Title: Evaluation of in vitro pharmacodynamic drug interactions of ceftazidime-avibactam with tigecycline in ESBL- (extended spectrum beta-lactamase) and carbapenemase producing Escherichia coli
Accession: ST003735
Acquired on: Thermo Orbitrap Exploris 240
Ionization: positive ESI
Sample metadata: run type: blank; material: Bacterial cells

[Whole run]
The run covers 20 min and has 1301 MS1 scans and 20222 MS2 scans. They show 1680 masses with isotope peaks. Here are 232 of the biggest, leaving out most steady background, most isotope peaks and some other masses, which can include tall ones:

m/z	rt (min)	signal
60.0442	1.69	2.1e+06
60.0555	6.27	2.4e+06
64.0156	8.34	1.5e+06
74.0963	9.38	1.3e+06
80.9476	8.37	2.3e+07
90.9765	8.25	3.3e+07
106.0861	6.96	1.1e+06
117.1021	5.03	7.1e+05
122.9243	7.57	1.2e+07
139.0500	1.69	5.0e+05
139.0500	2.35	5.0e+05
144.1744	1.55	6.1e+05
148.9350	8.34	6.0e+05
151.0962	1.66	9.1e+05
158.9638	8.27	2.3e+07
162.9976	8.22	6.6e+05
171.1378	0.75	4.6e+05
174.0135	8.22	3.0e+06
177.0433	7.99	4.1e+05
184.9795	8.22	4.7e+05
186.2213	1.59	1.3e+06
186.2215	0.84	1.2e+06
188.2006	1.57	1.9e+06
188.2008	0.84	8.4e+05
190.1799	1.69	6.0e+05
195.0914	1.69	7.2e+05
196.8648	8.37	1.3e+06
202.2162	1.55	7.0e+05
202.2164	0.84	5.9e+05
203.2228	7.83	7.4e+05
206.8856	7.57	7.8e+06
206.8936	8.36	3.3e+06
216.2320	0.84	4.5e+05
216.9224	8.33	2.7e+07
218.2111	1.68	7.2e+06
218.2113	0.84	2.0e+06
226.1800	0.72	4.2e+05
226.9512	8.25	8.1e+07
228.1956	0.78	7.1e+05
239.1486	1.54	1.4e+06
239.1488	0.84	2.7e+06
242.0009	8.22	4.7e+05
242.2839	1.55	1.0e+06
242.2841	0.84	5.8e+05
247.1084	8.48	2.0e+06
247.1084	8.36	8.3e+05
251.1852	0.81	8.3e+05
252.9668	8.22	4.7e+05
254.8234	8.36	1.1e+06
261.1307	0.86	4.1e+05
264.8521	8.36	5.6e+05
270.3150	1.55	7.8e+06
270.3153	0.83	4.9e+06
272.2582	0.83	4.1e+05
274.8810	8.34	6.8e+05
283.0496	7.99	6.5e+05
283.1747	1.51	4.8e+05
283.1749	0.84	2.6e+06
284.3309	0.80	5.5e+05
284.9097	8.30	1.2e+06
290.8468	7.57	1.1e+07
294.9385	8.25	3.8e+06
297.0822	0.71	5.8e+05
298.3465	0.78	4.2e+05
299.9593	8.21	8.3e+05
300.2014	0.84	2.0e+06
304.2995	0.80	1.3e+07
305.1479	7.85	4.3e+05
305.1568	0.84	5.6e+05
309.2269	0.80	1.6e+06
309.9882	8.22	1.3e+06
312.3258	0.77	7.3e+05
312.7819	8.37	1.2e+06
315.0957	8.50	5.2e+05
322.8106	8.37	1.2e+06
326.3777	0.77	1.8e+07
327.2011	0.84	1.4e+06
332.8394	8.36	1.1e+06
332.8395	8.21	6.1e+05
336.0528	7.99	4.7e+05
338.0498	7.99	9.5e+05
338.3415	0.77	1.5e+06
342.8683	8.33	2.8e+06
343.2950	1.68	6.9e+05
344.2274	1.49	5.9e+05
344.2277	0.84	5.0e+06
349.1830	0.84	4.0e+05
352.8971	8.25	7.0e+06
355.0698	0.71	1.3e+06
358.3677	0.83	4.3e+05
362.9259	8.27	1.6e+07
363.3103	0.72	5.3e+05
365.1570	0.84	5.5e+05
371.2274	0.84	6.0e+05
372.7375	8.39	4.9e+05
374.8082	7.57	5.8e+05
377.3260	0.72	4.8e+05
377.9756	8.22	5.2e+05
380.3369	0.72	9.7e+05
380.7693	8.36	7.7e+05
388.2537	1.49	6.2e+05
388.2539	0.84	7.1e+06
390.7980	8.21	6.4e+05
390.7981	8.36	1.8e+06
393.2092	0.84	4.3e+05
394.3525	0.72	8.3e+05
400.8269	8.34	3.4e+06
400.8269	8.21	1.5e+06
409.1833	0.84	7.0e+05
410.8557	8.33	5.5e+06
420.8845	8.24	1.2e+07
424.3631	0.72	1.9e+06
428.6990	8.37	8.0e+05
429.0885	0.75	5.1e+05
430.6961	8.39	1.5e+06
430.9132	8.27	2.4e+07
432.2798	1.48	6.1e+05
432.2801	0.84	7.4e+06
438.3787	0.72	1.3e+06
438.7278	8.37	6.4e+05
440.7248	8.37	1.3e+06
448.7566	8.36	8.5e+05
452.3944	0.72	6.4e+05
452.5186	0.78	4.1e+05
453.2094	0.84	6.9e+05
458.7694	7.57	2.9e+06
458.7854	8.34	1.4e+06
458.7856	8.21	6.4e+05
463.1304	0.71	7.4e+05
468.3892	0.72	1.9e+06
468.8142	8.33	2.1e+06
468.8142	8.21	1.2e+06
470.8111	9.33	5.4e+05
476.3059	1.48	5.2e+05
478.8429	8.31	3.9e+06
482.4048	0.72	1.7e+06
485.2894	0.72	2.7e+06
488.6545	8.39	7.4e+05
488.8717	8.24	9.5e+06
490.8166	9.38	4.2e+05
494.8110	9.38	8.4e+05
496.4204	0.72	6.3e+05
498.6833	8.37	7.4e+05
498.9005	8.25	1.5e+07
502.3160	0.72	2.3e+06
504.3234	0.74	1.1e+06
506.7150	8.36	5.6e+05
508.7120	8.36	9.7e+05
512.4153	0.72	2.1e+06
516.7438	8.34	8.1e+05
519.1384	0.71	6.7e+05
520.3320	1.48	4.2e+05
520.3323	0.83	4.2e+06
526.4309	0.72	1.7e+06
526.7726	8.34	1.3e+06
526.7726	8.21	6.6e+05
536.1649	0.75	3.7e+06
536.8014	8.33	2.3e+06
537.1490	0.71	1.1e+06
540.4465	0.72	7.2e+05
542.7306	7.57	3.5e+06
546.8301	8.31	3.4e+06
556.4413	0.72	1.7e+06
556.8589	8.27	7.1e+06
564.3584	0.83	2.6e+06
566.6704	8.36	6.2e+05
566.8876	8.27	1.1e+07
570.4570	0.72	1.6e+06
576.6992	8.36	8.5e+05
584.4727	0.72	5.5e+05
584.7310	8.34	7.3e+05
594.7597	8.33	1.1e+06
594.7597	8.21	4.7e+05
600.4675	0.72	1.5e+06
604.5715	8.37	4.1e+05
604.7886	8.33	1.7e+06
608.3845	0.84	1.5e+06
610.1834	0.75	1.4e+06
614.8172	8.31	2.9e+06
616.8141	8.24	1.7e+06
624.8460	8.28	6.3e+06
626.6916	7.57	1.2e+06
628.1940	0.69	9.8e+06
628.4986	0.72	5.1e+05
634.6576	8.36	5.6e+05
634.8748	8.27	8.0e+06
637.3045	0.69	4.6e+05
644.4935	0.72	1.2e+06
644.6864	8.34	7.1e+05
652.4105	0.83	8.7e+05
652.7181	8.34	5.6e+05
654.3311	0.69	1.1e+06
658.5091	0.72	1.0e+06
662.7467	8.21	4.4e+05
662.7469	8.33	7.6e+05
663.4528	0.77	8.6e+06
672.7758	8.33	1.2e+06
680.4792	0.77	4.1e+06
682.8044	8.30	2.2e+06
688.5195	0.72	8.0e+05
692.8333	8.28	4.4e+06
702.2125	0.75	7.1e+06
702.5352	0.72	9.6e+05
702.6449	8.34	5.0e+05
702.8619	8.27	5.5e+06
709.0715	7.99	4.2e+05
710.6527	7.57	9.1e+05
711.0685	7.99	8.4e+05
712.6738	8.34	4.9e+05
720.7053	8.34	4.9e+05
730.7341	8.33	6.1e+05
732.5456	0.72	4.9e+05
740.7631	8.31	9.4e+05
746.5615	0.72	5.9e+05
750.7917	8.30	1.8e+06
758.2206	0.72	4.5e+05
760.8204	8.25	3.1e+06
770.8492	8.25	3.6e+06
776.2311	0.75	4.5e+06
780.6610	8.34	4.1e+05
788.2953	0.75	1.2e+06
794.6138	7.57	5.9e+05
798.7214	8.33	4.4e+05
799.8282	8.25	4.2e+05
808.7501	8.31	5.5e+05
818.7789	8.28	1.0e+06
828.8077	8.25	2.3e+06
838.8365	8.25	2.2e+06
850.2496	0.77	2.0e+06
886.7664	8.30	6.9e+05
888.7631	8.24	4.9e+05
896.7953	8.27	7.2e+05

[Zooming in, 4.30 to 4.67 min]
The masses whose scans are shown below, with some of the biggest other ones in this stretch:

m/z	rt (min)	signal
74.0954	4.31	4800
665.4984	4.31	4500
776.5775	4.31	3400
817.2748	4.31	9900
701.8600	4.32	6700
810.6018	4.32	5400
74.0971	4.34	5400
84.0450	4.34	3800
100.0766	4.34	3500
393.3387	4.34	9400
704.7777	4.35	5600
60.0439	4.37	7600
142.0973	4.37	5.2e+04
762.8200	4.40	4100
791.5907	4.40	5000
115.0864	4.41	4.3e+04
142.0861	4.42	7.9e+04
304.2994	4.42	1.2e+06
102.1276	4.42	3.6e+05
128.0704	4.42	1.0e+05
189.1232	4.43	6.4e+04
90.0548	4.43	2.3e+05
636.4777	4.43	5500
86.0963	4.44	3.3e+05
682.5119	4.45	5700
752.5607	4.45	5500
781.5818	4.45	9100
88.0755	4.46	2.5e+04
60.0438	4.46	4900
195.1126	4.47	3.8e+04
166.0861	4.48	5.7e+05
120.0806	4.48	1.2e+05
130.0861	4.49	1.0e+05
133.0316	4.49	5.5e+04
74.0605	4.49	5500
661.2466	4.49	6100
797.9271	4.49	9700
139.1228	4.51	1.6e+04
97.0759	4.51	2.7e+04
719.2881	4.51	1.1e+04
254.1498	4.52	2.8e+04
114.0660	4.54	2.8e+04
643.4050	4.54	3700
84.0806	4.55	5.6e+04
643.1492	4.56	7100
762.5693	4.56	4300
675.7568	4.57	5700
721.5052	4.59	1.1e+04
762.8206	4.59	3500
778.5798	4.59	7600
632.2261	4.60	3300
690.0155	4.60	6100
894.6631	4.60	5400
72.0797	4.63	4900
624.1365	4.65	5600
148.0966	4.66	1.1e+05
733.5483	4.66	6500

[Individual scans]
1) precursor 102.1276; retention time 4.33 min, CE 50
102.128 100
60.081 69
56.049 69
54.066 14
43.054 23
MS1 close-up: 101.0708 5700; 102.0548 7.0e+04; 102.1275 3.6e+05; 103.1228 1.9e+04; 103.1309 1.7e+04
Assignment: Ion formula C6H16N+; adduct and structure open. Estimated probability 1.00. Class: Organonitrogen compounds.
Assigned peaks:
  102.128 C6H16N+ (precursor)
  60.081 C3H10N+ (loss of C3H6)
  43.054 C3H7+ (loss of C3H9N)

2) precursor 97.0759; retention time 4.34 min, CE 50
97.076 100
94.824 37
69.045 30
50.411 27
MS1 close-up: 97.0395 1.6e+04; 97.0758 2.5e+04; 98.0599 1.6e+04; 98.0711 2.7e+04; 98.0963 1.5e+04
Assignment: Ion formula C5H9N2+; adduct and structure open. This ion alone may not settle the call.

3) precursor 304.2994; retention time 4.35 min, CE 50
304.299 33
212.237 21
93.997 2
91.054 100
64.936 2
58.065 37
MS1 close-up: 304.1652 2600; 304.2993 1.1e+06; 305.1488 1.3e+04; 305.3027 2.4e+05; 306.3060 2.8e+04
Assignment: Ion formula C21H38N+; adduct and structure open. Estimated probability 1.00.
Assigned peaks:
  304.299 C21H38N+ (precursor)
  212.237 C14H30N+ (loss of C7H8)
  91.054 C7H7+
  58.065 C3H8N+

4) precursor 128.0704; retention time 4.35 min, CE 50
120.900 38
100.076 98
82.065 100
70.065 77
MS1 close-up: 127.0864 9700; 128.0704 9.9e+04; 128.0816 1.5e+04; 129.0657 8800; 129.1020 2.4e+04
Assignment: Ion formula C6H10NO2+; adduct and structure open. Estimated probability 1.00.
Assigned peaks:
  100.076 C5H10NO+ (loss of CO)
  82.065 C5H8N+ (loss of CH2O2)
  70.065 C4H8N+ (loss of C2H2O2)

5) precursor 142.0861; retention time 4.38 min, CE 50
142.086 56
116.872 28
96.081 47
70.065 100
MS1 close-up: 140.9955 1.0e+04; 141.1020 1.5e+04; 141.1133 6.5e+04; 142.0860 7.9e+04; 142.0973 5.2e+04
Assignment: Ion formula C7H12NO2+; adduct and structure open. Estimated probability 0.99.
Assigned peaks:
  142.086 C7H12NO2+ (precursor)
  96.081 C6H10N+ (loss of CH2O2)
  70.065 C4H8N+ (loss of C3H4O2)

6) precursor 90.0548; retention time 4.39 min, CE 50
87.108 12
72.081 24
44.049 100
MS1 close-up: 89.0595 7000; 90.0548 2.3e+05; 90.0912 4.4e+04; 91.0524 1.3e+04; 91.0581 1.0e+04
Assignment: Ion formula C3H8NO2+; adduct and structure open. Estimated probability 1.00.
Assigned peaks:
  44.049 C2H6N+ (loss of CH2O2)
Possible structures for C3H7NO2 [M+H]+ (probability):
  0.26 Alanine, CC(N)C(=O)O
  0.04 Sarcosine, CNCC(=O)O
  0.03 beta-Alanine, NCCC(=O)O
  0.67 not listed

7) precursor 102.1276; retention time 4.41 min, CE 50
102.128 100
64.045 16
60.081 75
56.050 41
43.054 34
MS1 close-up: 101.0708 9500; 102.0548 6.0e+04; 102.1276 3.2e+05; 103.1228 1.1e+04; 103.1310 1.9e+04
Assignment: Ion formula C6H16N+; adduct and structure open. Estimated probability 1.00. Class: Organonitrogen compounds.
Assigned peaks:
  102.128 C6H16N+ (precursor)
  60.081 C3H10N+ (loss of C3H6)
  43.054 C3H7+ (loss of C3H9N)

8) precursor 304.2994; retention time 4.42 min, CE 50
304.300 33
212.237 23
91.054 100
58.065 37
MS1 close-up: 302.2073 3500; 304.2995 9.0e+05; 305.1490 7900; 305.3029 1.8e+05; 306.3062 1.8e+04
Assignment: [M]+ of C21H38N: Benzododecinium, CCCCCCCCCCCC[N+](C)(C)Cc1ccccc1, or an isomer much like it. Estimated probability 0.97. Class: Benzene and substituted derivatives.
Assigned peaks:
  304.300 C21H38N+ (precursor)
  212.237 C14H30N+ (loss of C7H8)
  91.054 C7H7+
  58.065 C3H8N+

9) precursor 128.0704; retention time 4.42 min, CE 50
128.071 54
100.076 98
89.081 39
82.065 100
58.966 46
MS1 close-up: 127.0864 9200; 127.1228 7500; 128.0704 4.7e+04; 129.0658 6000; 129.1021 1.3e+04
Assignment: Ion formula C6H10NO2+; adduct and structure open. Estimated probability 0.99.
Assigned peaks:
  128.071 C6H10NO2+ (precursor)
  100.076 C5H10NO+ (loss of CO)
  82.065 C5H8N+ (loss of CH2O2)

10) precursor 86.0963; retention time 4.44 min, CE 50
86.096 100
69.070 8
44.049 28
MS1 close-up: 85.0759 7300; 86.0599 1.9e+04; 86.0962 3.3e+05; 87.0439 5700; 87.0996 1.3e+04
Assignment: Ion formula C5H12N+; adduct and structure open. May be an in-source fragment. Estimated probability 1.00.
Assigned peaks:
  86.096 C5H12N+ (precursor)
  69.070 C5H9+ (loss of NH3)
  44.049 C2H6N+ (loss of C3H6)

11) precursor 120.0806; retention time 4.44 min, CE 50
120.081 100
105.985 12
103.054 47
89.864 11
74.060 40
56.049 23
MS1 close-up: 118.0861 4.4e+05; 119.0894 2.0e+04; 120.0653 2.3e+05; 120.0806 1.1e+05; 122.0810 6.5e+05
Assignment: Ion formula C8H10N+; adduct and structure open. Estimated probability 0.95.
Assigned peaks:
  120.081 C8H10N+ (precursor)
  103.054 C8H7+ (loss of NH3)
  56.049 C3H6N+ (loss of C5H4)

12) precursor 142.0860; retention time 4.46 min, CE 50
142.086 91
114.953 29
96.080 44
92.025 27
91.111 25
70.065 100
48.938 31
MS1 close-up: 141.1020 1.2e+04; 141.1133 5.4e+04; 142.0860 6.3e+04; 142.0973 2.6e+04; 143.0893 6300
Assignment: Ion formula C7H12NO2+; adduct and structure open. Estimated probability 0.99.
Assigned peaks:
  142.086 C7H12NO2+ (precursor)
  96.080 C6H10N+ (loss of CH2O2)
  70.065 C4H8N+ (loss of C3H4O2)

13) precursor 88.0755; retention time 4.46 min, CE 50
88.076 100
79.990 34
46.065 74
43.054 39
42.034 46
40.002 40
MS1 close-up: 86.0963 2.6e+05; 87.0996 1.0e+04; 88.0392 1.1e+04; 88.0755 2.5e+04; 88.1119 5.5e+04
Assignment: C4H10NO+; most likely C4H9NO as [M+H]+. No structure assigned. Estimated probability 0.74. The spectrum may be mixed.
Assigned peaks:
  88.076 C4H10NO+ (precursor)
  46.065 C2H8N+ (loss of C2H2O)
  43.054 C3H7+ (loss of CH3NO)
  42.034 C2H4N+ (loss of C2H6O)
Possible structures for C4H9NO [M+H]+ (probability):
  0.11 Dimethylacetamide, CC(=O)N(C)C
  0.04 Butyramide, CCCC(N)=O
  0.03 2,3-dimethyloxiran-2-amine, CC1OC1(C)N
  0.82 not listed

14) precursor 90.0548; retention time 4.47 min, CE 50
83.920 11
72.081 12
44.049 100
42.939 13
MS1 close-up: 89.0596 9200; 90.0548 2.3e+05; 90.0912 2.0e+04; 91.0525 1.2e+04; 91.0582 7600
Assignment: C3H8NO2+; most likely C3H7NO2 as [M+H]+. No structure assigned. Estimated probability 1.00. Class: Carboxylic acids and derivatives.
Assigned peaks:
  44.049 C2H6N+ (loss of CH2O2)
Possible structures for C3H7NO2 [M+H]+ (probability):
  0.22 Alanine, CC(N)C(=O)O
  0.06 Sarcosine, CNCC(=O)O
  0.72 not listed

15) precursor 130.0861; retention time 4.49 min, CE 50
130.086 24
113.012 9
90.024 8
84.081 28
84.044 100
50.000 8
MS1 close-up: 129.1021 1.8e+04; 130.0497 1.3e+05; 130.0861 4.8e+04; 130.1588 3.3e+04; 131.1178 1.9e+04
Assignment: Ion formula C6H12NO2+; adduct and structure open. Estimated probability 1.00.
Assigned peaks:
  130.086 C6H12NO2+ (precursor)
  84.081 C5H10N+ (loss of CH2O2)
  84.044 C4H6NO+ (loss of C2H6O)

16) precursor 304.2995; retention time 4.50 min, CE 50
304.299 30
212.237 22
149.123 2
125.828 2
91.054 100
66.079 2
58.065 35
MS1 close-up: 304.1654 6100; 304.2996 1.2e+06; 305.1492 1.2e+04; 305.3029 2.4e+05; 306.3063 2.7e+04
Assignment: Ion formula C21H38N+; adduct and structure open. Estimated probability 1.00. Class: Benzene and substituted derivatives.
Assigned peaks:
  304.299 C21H38N+ (precursor)
  212.237 C14H30N+ (loss of C7H8)
  91.054 C7H7+
  58.065 C3H8N+

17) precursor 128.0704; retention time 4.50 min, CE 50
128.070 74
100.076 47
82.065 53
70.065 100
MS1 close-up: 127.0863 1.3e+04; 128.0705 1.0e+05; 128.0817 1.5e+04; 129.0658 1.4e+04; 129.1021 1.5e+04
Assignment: Ion formula C6H10NO2+; adduct and structure open. Estimated probability 0.99.
Assigned peaks:
  128.070 C6H10NO2+ (precursor)
  100.076 C5H10NO+ (loss of CO)
  82.065 C5H8N+ (loss of CH2O2)
  70.065 C4H8N+ (loss of C2H2O2)
Possible structures for C6H9NO2 [M+H]+ (probability):
  0.21 5,6,7,7a-tetrahydro-3H-pyrrolo[1,2-c][1,3]oxazol-1-one, O=C1OCN2CCCC12
  0.79 not listed

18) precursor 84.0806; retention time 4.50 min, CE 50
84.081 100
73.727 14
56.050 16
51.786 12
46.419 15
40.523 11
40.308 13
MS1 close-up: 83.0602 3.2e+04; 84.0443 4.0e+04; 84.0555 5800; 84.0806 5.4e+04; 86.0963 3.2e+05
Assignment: Ion formula C5H10N+; adduct and structure open. This scan alone may not settle the call.

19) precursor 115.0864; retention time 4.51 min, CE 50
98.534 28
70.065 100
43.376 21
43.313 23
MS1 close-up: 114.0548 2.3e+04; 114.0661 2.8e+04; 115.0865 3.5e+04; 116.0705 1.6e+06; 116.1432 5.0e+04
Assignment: Ion formula C5H11N2O+; adduct and structure open. This scan alone may not settle the call. Estimated probability 0.98.
Assigned peaks:
  70.065 C4H8N+ (loss of CH3NO)
Possible structures (probability):
  0.29 Ornithine, NCCCC(N)C(=O)O as [M+H-H2O]+
  0.06 prolinamide, NC(=O)C1CCCN1 as [M+H]+
  0.04 3-aminopiperidin-2-one, NC1CCCNC1=O as [M+H]+
  0.61 not listed

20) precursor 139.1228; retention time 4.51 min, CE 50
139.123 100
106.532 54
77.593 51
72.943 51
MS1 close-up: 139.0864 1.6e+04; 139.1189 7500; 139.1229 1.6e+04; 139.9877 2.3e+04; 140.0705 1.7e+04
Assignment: Best ion formula, uncertain: C8H15N2+. This ion alone may not settle the call. Some main peaks are unassigned, so the spectrum may be mixed. The spectrum may be mixed.

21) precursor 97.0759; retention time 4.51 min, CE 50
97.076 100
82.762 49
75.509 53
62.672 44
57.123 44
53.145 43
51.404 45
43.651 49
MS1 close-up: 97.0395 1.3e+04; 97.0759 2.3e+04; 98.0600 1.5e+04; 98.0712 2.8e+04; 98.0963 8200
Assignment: Best ion formula, uncertain: C5H9N2+. This ion alone may not settle the call. Some main peaks are unassigned, so the spectrum may be mixed.

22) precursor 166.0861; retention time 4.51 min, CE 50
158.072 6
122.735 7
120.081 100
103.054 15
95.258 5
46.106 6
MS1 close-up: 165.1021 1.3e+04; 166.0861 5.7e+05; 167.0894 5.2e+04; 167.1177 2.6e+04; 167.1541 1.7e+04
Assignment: C9H12NO2+; most likely C9H11NO2 as [M+H]+. No structure assigned. Estimated probability 0.79.
Assigned peaks:
  120.081 C8H10N+ (loss of CH2O2)
  103.054 C8H7+ (loss of CH5NO2)
Possible structures for C9H11NO2 [M+H]+ (probability):
  0.26 Phenylalanine, NC(Cc1ccccc1)C(=O)O
  0.74 not listed

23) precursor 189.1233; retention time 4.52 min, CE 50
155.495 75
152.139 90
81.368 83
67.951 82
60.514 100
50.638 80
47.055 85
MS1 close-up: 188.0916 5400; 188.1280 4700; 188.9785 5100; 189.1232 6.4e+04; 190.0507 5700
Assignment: Ion formula C8H17N2O3+; adduct and structure open. This scan alone may not settle the call. Some main peaks are unassigned, so the spectrum may be mixed.

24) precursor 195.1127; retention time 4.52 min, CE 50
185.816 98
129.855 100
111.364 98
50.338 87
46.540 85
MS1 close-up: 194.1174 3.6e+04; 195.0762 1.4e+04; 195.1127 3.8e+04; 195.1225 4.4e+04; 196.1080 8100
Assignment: Ion formula C10H15N2O2+; adduct and structure open. This scan alone may not settle the call. Some main peaks are unassigned, so the spectrum may be mixed. The spectrum may be mixed.

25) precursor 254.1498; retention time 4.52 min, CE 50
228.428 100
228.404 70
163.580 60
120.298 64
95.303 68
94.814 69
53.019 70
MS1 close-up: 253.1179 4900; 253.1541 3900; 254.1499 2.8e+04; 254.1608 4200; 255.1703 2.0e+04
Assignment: Ion formula C12H20N3O3+; adduct and structure open. This scan alone may not settle the call. Some main peaks are unassigned, so the spectrum may be mixed.

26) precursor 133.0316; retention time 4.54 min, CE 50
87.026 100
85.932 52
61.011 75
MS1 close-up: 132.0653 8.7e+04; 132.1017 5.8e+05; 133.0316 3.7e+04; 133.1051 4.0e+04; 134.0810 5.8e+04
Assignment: C5H9O2S+; most likely C5H8O2S as [M+H]+. No structure assigned. Estimated probability 0.72. The spectrum may be mixed.
Assigned peaks:
  87.026 C4H7S+ (loss of CH2O2)
  61.011 C2H5S+ (loss of C3H4O2)

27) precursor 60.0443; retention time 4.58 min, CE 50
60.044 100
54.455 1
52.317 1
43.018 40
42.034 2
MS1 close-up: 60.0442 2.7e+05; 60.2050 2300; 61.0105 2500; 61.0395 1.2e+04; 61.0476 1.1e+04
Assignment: Ion formula C2H6NO+; adduct and structure open. Estimated probability 1.00. Class: Carboximidic acids and derivatives.
Assigned peaks:
  60.044 C2H6NO+ (precursor)
  43.018 C2H3O+ (loss of NH3)
  42.034 C2H4N+ (loss of H2O)

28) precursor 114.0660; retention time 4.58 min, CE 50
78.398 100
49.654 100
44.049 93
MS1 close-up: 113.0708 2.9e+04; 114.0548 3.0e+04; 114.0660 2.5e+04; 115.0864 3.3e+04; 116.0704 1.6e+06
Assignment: Ion formula C4H8N3O+; adduct and structure open. This scan alone may not settle the call. Some main peaks are unassigned, so the spectrum may be mixed. The spectrum may be mixed.

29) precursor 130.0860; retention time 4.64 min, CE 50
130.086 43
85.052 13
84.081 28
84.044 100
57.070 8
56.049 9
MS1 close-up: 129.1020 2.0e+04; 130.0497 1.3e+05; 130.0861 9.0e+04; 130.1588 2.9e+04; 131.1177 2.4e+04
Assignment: C6H12NO2+; most likely C6H11NO2 as [M+H]+. No structure assigned. Estimated probability 0.78. The spectrum may be mixed.
Assigned peaks:
  130.086 C6H12NO2+ (precursor)
  84.081 C5H10N+ (loss of CH2O2)
  84.044 C4H6NO+ (loss of C2H6O)
  57.070 C4H9+ (loss of C2H3NO2)
  56.049 C3H6N+ (loss of C3H6O2)

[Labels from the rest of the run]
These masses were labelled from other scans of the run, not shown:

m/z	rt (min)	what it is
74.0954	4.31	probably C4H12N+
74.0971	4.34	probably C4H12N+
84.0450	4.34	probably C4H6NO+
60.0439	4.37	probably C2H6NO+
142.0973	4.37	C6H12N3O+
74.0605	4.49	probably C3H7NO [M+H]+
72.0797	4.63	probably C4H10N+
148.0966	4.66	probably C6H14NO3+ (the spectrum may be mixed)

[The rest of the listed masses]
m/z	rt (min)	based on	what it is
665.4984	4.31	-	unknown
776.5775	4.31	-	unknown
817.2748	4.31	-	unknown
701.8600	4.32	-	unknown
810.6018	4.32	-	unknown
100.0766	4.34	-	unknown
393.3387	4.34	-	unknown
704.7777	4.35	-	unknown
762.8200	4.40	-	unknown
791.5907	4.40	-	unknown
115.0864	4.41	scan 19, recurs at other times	probably C5H11N2O+ (perhaps background, or a peak's tail)
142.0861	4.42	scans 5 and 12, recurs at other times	C7H12NO2+ (perhaps background, or a peak's tail)
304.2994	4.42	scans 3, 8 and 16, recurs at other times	Benzododecinium or an isomer, C21H38N [M]+, usually a lab contaminant (perhaps background, or a peak's tail)
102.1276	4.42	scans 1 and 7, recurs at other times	C6H16N+ (perhaps background, or a peak's tail)
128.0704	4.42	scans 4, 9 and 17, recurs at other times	C6H10NO2+ (perhaps background, or a peak's tail)
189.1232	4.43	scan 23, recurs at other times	probably C8H17N2O3+ (the spectrum may be mixed) (perhaps background, or a peak's tail)
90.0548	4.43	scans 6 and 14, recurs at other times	probably C3H7NO2 [M+H]+ (perhaps background, or a peak's tail)
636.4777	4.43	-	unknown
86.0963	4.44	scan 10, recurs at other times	C5H12N+ (perhaps background, or a peak's tail)
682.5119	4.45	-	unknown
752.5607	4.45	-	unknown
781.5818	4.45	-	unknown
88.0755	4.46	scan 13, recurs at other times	probably C4H9NO [M+H]+ (the spectrum may be mixed) (perhaps background, or a peak's tail)
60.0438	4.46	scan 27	C2H6NO+
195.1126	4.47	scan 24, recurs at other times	probably C10H15N2O2+ (the spectrum may be mixed) (perhaps background, or a peak's tail)
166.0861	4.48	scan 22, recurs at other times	probably C9H11NO2 [M+H]+ (perhaps background, or a peak's tail)
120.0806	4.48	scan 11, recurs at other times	C8H10N+ (perhaps background, or a peak's tail)
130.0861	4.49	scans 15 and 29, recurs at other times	probably C6H11NO2 [M+H]+ (the spectrum may be mixed) (perhaps background, or a peak's tail)
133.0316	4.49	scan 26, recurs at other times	probably C5H8O2S [M+H]+ (the spectrum may be mixed) (perhaps background, or a peak's tail)
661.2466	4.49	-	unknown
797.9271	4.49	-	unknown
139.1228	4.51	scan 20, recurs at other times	tentatively C8H15N2+ (the spectrum may be mixed) (perhaps background, or a peak's tail)
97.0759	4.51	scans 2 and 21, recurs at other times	probably C5H9N2+ (perhaps background, or a peak's tail)
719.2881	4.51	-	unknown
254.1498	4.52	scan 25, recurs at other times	probably C12H20N3O3+ (the spectrum may be mixed) (perhaps background, or a peak's tail)
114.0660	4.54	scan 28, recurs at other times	probably C4H8N3O+ (the spectrum may be mixed) (perhaps background, or a peak's tail)
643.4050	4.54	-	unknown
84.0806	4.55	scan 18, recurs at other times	probably C5H10N+ (perhaps background, or a peak's tail)
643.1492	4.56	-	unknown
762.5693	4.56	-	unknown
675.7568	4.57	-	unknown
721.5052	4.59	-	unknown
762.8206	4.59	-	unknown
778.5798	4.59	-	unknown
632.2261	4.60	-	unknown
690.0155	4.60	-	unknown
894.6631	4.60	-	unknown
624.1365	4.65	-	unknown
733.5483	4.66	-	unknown